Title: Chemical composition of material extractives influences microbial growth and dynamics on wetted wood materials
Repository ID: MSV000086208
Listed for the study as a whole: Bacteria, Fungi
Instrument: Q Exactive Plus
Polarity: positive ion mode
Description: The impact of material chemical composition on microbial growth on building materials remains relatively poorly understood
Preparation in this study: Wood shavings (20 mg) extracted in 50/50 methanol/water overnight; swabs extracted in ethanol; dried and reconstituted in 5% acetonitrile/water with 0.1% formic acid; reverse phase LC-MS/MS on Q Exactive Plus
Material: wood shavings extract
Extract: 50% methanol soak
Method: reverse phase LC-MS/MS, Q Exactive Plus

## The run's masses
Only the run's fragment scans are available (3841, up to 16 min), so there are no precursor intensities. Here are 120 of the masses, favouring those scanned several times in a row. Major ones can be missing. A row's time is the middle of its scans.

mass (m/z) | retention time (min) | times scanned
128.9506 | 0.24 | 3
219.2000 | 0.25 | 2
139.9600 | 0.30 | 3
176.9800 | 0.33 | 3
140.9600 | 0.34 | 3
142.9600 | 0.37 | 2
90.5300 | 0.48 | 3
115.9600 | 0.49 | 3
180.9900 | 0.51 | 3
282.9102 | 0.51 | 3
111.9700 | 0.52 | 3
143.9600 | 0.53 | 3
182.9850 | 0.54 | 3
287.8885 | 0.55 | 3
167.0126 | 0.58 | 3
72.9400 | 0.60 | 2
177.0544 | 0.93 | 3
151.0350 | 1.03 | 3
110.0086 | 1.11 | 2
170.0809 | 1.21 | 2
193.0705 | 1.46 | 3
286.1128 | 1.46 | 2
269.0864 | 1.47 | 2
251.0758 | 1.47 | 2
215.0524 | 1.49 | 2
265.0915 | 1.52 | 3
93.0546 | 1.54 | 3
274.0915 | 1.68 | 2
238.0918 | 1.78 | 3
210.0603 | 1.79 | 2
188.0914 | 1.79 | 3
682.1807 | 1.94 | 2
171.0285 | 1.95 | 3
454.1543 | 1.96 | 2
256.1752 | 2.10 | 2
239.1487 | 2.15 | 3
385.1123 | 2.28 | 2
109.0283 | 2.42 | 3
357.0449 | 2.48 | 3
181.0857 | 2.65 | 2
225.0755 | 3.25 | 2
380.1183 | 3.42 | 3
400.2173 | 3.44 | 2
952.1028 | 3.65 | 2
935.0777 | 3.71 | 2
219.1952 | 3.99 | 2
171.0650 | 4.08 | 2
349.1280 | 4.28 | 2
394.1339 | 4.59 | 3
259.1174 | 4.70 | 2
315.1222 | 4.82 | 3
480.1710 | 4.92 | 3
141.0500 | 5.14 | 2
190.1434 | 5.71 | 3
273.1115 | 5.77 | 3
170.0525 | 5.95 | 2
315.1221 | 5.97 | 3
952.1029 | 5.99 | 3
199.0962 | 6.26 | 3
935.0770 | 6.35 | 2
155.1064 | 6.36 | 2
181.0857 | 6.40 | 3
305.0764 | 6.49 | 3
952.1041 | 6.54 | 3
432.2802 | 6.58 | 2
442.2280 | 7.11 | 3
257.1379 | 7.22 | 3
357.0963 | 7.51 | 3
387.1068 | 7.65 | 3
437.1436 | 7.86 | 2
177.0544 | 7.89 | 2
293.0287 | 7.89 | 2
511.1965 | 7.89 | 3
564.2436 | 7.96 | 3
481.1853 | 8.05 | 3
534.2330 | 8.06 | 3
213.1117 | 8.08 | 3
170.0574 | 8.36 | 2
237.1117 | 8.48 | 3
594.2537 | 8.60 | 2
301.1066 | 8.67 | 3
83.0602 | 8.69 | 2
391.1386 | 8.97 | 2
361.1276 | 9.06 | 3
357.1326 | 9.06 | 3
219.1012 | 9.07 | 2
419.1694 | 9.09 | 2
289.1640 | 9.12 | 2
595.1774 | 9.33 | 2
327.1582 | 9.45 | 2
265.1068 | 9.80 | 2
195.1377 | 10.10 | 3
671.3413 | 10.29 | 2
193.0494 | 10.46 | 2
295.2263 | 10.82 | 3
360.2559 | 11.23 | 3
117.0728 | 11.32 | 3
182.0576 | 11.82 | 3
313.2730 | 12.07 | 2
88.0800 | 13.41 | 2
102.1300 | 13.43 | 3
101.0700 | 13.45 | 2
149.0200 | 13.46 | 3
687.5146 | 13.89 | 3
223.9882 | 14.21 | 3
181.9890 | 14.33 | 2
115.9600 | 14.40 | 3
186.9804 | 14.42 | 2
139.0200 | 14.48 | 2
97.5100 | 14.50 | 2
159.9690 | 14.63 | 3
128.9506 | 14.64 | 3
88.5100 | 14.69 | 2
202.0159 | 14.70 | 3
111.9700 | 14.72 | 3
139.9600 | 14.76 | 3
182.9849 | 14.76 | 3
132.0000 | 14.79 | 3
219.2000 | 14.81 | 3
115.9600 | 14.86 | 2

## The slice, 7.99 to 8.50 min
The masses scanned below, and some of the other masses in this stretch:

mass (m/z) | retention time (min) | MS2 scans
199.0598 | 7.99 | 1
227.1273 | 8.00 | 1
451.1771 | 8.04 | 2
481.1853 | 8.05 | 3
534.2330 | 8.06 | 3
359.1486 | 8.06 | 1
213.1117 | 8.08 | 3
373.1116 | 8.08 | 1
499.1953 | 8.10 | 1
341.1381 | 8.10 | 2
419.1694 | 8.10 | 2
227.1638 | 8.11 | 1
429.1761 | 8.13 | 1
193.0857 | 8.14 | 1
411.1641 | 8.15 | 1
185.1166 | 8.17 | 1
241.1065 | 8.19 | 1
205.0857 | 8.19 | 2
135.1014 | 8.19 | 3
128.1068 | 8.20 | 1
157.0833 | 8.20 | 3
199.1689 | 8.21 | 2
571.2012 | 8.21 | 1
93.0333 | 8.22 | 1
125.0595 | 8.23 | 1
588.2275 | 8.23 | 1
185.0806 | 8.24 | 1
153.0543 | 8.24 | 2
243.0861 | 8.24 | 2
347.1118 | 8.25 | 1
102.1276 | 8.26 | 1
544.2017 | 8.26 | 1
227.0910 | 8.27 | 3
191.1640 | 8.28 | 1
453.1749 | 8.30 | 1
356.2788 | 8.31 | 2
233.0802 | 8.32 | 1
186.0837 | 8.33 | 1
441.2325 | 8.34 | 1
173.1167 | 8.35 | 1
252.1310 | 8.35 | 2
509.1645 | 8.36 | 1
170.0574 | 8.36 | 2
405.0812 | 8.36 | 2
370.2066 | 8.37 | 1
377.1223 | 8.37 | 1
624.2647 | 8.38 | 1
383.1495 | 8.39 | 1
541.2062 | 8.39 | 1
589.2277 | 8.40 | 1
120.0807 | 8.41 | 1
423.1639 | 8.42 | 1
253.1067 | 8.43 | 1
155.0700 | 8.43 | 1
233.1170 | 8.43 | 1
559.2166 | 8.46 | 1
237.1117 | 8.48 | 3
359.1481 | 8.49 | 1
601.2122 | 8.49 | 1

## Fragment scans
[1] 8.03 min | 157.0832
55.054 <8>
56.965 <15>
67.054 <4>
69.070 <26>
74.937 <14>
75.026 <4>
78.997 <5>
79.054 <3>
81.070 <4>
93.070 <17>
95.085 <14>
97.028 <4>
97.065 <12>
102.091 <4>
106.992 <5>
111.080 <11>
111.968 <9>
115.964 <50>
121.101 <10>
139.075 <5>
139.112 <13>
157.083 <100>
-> Tentative composition C6H14NaO3+. Another ion of the same compound would help confirm this.

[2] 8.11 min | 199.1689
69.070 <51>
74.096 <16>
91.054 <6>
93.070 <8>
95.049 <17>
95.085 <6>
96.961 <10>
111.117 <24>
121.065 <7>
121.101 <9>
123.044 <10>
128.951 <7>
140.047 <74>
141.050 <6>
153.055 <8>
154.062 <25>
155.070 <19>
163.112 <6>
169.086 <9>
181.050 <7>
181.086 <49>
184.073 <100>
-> Low-mass fragments fit 111.117 C8H15+, 95.085 C7H11+, 69.070 C5H9+.

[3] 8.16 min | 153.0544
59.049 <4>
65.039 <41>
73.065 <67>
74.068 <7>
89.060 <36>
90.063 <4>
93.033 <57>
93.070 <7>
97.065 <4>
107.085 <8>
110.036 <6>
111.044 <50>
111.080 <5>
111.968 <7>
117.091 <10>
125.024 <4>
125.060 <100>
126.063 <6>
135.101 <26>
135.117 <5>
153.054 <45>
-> [M+H]+ of C8H8O3. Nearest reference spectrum Vanillin, COc1cc(C=O)ccc1O; the fit is partial, so an isomer is as likely. The isomer 3-Methylsalicylic acid (Cc1cccc(C(=O)O)c1O) fits about as well.
Annotated peaks:
  153.054 C8H9O3+ (precursor)
  125.060 C7H9O2+ (CO lost)
  111.044 C6H7O2+ (C2H2O lost)
  93.033 C6H5O+ (C2H4O2 lost)
  65.039 C5H5+ (C3H4O3 lost)

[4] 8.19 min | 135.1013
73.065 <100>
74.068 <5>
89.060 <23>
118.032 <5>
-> Likely 2-(2-Ethoxyethoxy)ethanol, CCOCCOCCO (C6H14O3, [M+H]+).
Structure candidates for C6H14O3 [M+H]+, most likely first:
  0.80 2-(2-Ethoxyethoxy)ethanol, CCOCCOCCO
  0.20 other
Annotated peaks:
  89.060 C4H9O2+ (C2H6O lost)
  73.065 C4H9O+ (C2H6O2 lost)

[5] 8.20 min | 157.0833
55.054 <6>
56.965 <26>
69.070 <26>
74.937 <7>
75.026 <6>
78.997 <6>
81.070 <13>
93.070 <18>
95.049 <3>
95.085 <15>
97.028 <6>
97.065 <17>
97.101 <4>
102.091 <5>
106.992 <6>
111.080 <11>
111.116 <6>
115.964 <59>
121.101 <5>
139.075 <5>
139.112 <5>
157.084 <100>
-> Tentative composition C6H14NaO3+. Another ion of the same compound would help confirm this.

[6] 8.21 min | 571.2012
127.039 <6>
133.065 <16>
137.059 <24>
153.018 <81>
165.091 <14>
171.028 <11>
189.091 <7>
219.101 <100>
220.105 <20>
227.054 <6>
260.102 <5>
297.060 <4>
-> Composition C26H35O14+; not identified further.
Annotated peaks:
  227.054 C10H11O6+
  219.101 C13H15O3+
  189.091 C12H13O2+
  171.028 C7H7O5+
  165.091 C10H13O2+
  153.018 C7H5O4+
  137.059 C8H9O2+
  133.065 C9H9O+
  127.039 C6H7O3+

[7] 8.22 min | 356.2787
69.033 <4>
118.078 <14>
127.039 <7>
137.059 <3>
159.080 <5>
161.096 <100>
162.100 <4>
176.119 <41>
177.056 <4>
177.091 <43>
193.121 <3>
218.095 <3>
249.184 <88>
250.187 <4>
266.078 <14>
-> Tentatively 1,4-bis(2-tert-butylperoxypropan-2-yl)benzene, CC(C)(C)OOC(C)(C)c1ccc(C(C)(C)OOC(C)(C)C)cc1 (C20H34O4, [M+NH4]+).
Structure candidates for C20H34O4 [M+NH4]+, most likely first:
  0.56 1,4-bis(2-tert-butylperoxypropan-2-yl)benzene, CC(C)(C)OOC(C)(C)c1ccc(C(C)(C)OOC(C)(C)C)cc1
  0.44 other
Annotated peaks:
  177.091 C11H13O2+
  176.119 C12H16O+•
  161.096 C11H13O+
  159.080 C11H11O+
  127.039 C6H7O3+
  118.078 C9H10+•

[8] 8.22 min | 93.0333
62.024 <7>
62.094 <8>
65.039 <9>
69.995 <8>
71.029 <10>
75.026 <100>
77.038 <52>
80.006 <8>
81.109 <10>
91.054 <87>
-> Tentative composition C6H5O+. Another ion of the same compound would help confirm this.

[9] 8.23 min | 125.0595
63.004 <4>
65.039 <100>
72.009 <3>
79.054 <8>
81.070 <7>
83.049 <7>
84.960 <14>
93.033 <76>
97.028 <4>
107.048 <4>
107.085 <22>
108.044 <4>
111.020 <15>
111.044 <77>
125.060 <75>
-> Composition C7H9O2+; not identified further.
Annotated peaks:
  125.060 C7H9O2+ (precursor)
  111.044 C6H7O2+ (CH2 lost)
  93.033 C6H5O+ (CH4O lost)
  83.049 C5H7O+ (C2H2O lost)
  81.070 C6H9+ (CO2 lost)
  79.054 C6H7+ (CH2O2 lost)
  65.039 C5H5+ (C2H4O2 lost)

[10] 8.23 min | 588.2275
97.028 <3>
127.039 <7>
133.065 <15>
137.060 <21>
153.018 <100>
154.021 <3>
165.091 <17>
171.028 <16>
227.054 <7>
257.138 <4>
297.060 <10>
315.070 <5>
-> C26H38NO14+; most likely C26H34O14 as [M+NH4]+. No structure assigned.
Annotated peaks:
  315.070 C13H15O9+
  297.060 C13H13O8+
  227.054 C10H11O6+
  171.028 C7H7O5+
  165.091 C10H13O2+
  153.018 C7H5O4+
  137.060 C8H9O2+
  133.065 C9H9O+
  127.039 C6H7O3+

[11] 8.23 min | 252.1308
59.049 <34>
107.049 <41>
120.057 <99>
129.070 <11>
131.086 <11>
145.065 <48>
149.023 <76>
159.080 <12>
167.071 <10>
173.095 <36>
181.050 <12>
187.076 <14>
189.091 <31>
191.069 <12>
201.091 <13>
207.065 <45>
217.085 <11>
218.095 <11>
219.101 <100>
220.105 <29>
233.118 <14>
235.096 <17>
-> Low-mass fragments fit 59.049 C3H7O+.

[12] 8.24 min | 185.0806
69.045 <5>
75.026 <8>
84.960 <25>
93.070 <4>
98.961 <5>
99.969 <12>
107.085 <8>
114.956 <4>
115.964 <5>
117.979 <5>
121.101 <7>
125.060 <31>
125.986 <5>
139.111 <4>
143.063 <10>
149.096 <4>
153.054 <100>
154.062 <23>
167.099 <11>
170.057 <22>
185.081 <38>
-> C9H13O4+; most likely C9H12O4 as [M+H]+. No structure assigned.
Annotated peaks:
  185.081 C9H13O4+ (precursor)
  170.057 C8H10O4+•
  154.062 C8H10O3+•
  153.054 C8H9O3+ (CH4O lost)
  125.060 C7H9O2+ (C2H4O2 lost)
  107.085 C8H11+ (CH2O4 lost)
  93.070 C7H9+ (C2H4O4 lost)

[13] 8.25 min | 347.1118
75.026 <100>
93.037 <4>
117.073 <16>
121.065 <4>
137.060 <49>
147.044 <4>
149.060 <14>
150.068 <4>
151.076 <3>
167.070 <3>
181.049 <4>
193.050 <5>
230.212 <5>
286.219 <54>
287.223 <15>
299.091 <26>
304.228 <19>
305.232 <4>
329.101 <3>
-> C18H19O7+; most likely C18H18O7 as [M+H]+. No structure assigned. Some main peaks are unassigned, so the spectrum may be mixed.

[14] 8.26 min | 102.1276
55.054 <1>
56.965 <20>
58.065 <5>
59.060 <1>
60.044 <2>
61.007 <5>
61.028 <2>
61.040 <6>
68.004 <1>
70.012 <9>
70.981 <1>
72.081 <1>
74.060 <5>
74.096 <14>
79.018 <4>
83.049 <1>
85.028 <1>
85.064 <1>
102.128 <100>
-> Composition C6H16N+; not identified further.

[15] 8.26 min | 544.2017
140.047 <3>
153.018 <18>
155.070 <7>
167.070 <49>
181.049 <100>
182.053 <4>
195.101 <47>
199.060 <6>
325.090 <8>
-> C24H34NO13+; most likely C24H30O13 as [M+NH4]+. No structure assigned.
Structure candidates for C24H30O13 [M+NH4]+, most likely first:
  0.18 COc1cc(C(=O)OCC2OC(Oc3c(OC)cc(CO)cc3OC)C(O)C(O)C2O)cc(OC)c1O (in silico)
  0.03 COc1cc(COC2OC(COC(=O)c3cc(OC)c(O)c(OC)c3)C(O)C(O)C2O)cc(OC)c1O (in silico)
  0.79 other
Annotated peaks:
  325.090 C15H17O8+
  199.060 C9H11O5+
  195.101 C11H15O3+
  181.049 C9H9O4+
  167.070 C9H11O3+
  155.070 C8H11O3+
  153.018 C7H5O4+

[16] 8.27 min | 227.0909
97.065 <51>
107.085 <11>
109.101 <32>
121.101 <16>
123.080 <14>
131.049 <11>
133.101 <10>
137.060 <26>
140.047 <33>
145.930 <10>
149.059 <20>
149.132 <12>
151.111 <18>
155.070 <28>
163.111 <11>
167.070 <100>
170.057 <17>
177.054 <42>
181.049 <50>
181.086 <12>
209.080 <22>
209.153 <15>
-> Composition C11H15O5+; not identified further.
Annotated peaks:
  209.080 C11H13O4+ (H2O lost)
  181.086 C10H13O3+ (CH2O2 lost)
  181.049 C9H9O4+ (C2H6O lost)
  177.054 C10H9O3+
  170.057 C8H10O4+•
  167.070 C9H11O3+ (C2H4O2 lost)
  155.070 C8H11O3+ (C3H4O2 lost)
  149.059 C9H9O2+ (C2H6O3 lost)
  140.047 C7H8O3+•
  137.060 C8H9O2+ (C3H6O3 lost)
  131.049 C9H7O+
  123.080 C8H11O+ (C3H4O4 lost)
  121.101 C9H13+ (C2H2O5 lost)
  109.101 C8H13+ (C3H2O5 lost)
  107.085 C8H11+ (C3H4O5 lost)
  97.065 C6H9O+ (C5H6O4 lost)

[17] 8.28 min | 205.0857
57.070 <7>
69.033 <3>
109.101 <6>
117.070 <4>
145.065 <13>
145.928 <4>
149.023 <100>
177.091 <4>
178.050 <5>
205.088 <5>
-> Composition C12H13O3+; not identified further.
Annotated peaks:
  205.088 C12H13O3+ (precursor)
  177.091 C11H13O2+ (CO lost)
  149.023 C8H5O3+ (C4H8 lost)
  145.065 C10H9O+ (C2H4O2 lost)
  57.070 C4H9+ (C8H4O3 lost)

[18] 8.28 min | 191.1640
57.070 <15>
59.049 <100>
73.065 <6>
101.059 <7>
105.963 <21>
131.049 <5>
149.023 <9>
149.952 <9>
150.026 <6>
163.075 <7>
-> C10H23O3+; most likely C10H22O3 as [M+H]+. No structure assigned.
Structure candidates for C10H22O3 [M+H]+, most likely first:
  0.20 1-(1-butoxypropan-2-yloxy)propan-2-ol, CCCCOCC(C)OCC(C)O
  0.04 2-(2-butoxypropoxy)propan-1-ol, CCCCOC(C)COC(C)CO
  0.76 other
Annotated peaks:
  101.059 C5H9O2+
  73.065 C4H9O+ (C6H14O2 lost)
  59.049 C3H7O+ (C7H16O2 lost)
  57.070 C4H9+ (C6H14O3 lost)

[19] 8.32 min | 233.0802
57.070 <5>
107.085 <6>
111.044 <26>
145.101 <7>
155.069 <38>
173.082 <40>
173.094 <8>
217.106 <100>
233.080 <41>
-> Composition C13H13O4+; not identified further. A better scan would help confirm this.

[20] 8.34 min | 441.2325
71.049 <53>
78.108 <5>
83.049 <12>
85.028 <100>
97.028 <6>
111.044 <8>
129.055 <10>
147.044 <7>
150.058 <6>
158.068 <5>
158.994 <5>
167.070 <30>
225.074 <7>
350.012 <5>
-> C19H37O11+; most likely C19H36O11 as [M+H]+. No structure assigned. Likely class: Fatty Acyls.
Annotated peaks:
  225.074 C11H13O5+
  167.070 C9H11O3+
  147.044 C9H7O2+
  129.055 C6H9O3+
  111.044 C6H7O2+
  97.028 C5H5O2+
  85.028 C4H5O2+
  83.049 C5H7O+
  71.049 C4H7O+

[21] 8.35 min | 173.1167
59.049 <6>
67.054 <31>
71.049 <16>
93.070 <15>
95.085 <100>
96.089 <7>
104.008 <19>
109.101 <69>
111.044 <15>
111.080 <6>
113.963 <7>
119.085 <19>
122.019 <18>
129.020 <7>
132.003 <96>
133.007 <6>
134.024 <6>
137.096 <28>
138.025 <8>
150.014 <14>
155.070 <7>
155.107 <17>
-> C9H17O3+; most likely C9H16O3 as [M+H]+. No structure assigned.
Annotated peaks:
  155.107 C9H15O2+ (H2O lost)
  137.096 C9H13O+ (2 H2O lost)
  119.085 C9H11+ (3 H2O lost)
  111.080 C7H11O+ (C2H6O2 lost)
  111.044 C6H7O2+
  109.101 C8H13+ (CH2O2 + H2O lost)
  95.085 C7H11+ (C2H6O3 lost)
  93.070 C7H9+
  71.049 C4H7O+ (C5H10O2 lost)
  67.054 C5H7+ (C4H10O3 lost)
  59.049 C3H7O+ (C6H10O2 lost)

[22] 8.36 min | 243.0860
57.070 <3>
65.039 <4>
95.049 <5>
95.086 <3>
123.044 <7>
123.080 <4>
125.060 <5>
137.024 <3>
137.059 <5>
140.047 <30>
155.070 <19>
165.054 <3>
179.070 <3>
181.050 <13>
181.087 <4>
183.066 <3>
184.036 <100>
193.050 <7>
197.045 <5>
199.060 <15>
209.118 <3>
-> C11H15O6+; most likely C11H14O6 as [M+H]+. No structure assigned.
Structure candidates for C11H14O6 [M+H]+, most likely first:
  0.09 syringylglycerol, COc1cc(C(=O)OCCO)cc(OC)c1O
  0.05 4-(2-hydroxyethoxy)-3,5-dimethoxybenzoic acid, COc1cc(C(=O)O)cc(OC)c1OCCO
  0.03 2,3-dihydroxy-1-(4-hydroxy-3,5-dimethoxyphenyl)propan-1-one, COc1cc(C(=O)C(O)CO)cc(OC)c1O
  0.83 other
Annotated peaks:
  199.060 C9H11O5+ (C2H4O lost)
  197.045 C9H9O5+ (C2H6O lost)
  193.050 C10H9O4+
  184.036 C8H8O5+•
  181.050 C9H9O4+ (C2H6O2 lost)
  155.070 C8H11O3+ (C3H4O3 lost)
  140.047 C7H8O3+•
  137.059 C8H9O2+ (C3H6O4 lost)
  125.060 C7H9O2+ (C4H6O4 lost)
  123.044 C7H7O2+ (C4H8O4 lost)
  95.049 C6H7O+ (C5H8O5 lost)

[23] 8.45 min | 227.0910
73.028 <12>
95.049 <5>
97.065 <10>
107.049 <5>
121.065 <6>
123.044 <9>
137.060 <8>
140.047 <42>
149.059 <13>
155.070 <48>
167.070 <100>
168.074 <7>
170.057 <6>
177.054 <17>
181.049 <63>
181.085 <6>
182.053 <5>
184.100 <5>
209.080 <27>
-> Composition C11H15O5+; not identified further. Likely class: Organooxygen compounds.
Annotated peaks:
  209.080 C11H13O4+ (H2O lost)
  181.085 C10H13O3+ (CH2O2 lost)
  181.049 C9H9O4+ (C2H6O lost)
  177.054 C10H9O3+
  167.070 C9H11O3+ (C2H4O2 lost)
  155.070 C8H11O3+ (C3H4O2 lost)
  149.059 C9H9O2+ (C2H6O3 lost)
  140.047 C7H8O3+•
  137.060 C8H9O2+ (C3H6O3 lost)
  123.044 C7H7O2+ (C4H8O3 lost)
  121.065 C8H9O+ (C3H6O4 lost)
  107.049 C7H7O+ (C4H8O4 lost)
  97.065 C6H9O+ (C5H6O4 lost)
  95.049 C6H7O+ (C5H8O4 lost)
  73.028 C3H5O2+ (C8H10O3 lost)

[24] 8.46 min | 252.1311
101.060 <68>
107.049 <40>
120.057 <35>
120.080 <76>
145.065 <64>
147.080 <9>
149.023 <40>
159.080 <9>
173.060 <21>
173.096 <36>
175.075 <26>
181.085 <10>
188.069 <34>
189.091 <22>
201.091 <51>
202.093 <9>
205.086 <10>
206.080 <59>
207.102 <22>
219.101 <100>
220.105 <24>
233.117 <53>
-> Not annotated.

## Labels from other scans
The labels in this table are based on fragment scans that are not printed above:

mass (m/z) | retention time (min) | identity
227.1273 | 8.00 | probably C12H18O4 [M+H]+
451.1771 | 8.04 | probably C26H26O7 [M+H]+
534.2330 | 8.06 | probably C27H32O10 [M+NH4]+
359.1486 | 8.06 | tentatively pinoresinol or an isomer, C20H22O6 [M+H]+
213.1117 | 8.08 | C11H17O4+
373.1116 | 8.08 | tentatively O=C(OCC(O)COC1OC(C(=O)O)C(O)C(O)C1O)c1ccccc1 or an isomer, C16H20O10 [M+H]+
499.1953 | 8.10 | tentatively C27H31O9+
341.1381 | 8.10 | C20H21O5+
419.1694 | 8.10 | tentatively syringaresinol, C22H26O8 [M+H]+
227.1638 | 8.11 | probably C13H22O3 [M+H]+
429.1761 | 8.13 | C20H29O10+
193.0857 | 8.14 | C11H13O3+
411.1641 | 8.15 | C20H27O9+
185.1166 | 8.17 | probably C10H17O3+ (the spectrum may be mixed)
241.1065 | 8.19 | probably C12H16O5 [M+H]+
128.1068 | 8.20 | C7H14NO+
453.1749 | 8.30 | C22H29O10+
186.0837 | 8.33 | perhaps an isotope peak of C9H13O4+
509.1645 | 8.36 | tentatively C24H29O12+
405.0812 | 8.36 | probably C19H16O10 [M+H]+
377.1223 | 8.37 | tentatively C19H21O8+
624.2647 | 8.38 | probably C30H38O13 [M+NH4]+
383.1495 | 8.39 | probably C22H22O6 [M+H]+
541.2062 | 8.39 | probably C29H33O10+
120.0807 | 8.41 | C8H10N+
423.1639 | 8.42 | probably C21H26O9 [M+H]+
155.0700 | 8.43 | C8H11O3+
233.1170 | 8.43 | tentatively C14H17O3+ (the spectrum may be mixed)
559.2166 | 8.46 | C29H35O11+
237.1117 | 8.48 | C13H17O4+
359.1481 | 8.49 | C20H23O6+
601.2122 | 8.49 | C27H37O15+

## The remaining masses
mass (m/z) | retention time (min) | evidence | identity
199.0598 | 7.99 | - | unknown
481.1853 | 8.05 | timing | probably [M+H-2H2O]+ of the molecule that gives 534.2330 (C27H32O10)
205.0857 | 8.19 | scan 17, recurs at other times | C12H13O3+ (perhaps background, or a peak's tail)
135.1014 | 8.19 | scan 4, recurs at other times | likely 2-(2-Ethoxyethoxy)ethanol, C6H14O3 [M+H]+, usually a lab contaminant (perhaps background, or a peak's tail)
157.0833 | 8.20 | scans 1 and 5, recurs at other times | tentatively C6H14NaO3+ (perhaps background, or a peak's tail)
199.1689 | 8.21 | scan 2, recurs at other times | unknown (perhaps background, or a peak's tail)
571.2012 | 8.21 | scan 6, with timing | probably [M+H]+ of the molecule that gives 588.2275 (C26H34O14)
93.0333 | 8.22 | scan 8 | tentatively C6H5O+
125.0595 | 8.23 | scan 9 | C7H9O2+
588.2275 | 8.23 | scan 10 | probably C26H34O14 [M+NH4]+
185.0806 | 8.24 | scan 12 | probably C9H12O4 [M+H]+
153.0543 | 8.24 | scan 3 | tentatively Vanillin or an isomer, C8H8O3 [M+H]+
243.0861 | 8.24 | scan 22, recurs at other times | probably C11H14O6 [M+H]+ (perhaps background, or a peak's tail)
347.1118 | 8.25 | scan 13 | probably C18H18O7 [M+H]+ (the spectrum may be mixed)
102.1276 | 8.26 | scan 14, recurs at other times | probably C6H16N+ (perhaps background, or a peak's tail)
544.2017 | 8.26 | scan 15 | probably C24H30O13 [M+NH4]+
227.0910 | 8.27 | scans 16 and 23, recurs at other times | C11H15O5+ (perhaps background, or a peak's tail)
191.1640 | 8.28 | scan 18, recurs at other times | probably C10H22O3 [M+H]+ (perhaps background, or a peak's tail)
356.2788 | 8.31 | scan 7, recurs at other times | tentatively 1,4-bis(2-tert-butylperoxypropan-2-yl)benzene, C20H34O4 [M+NH4]+, usually a lab contaminant (perhaps background, or a peak's tail)
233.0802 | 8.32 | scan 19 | probably C13H13O4+
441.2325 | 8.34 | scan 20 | probably C19H36O11 [M+H]+
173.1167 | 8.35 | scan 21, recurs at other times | probably C9H16O3 [M+H]+ (perhaps background, or a peak's tail)
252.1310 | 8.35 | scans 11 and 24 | unknown
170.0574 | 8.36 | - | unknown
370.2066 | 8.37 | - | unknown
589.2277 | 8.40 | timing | probably [M+H-H2O]+ of the molecule that gives 624.2647 (C30H38O13)
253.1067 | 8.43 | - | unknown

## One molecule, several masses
- At 8.06 min, 2 masses probably come from one molecule, C27H32O10: 534.2330 [M+NH4]+ and 481.1853 [M+H-2H2O]+.
- At 8.23 min, 2 masses probably come from one molecule, C26H34O14: 588.2275 [M+NH4]+ and 571.2012 [M+H]+.
- At 8.38 min, 2 masses probably come from one molecule, C30H38O13: 624.2647 [M+NH4]+ and 589.2277 [M+H-H2O]+.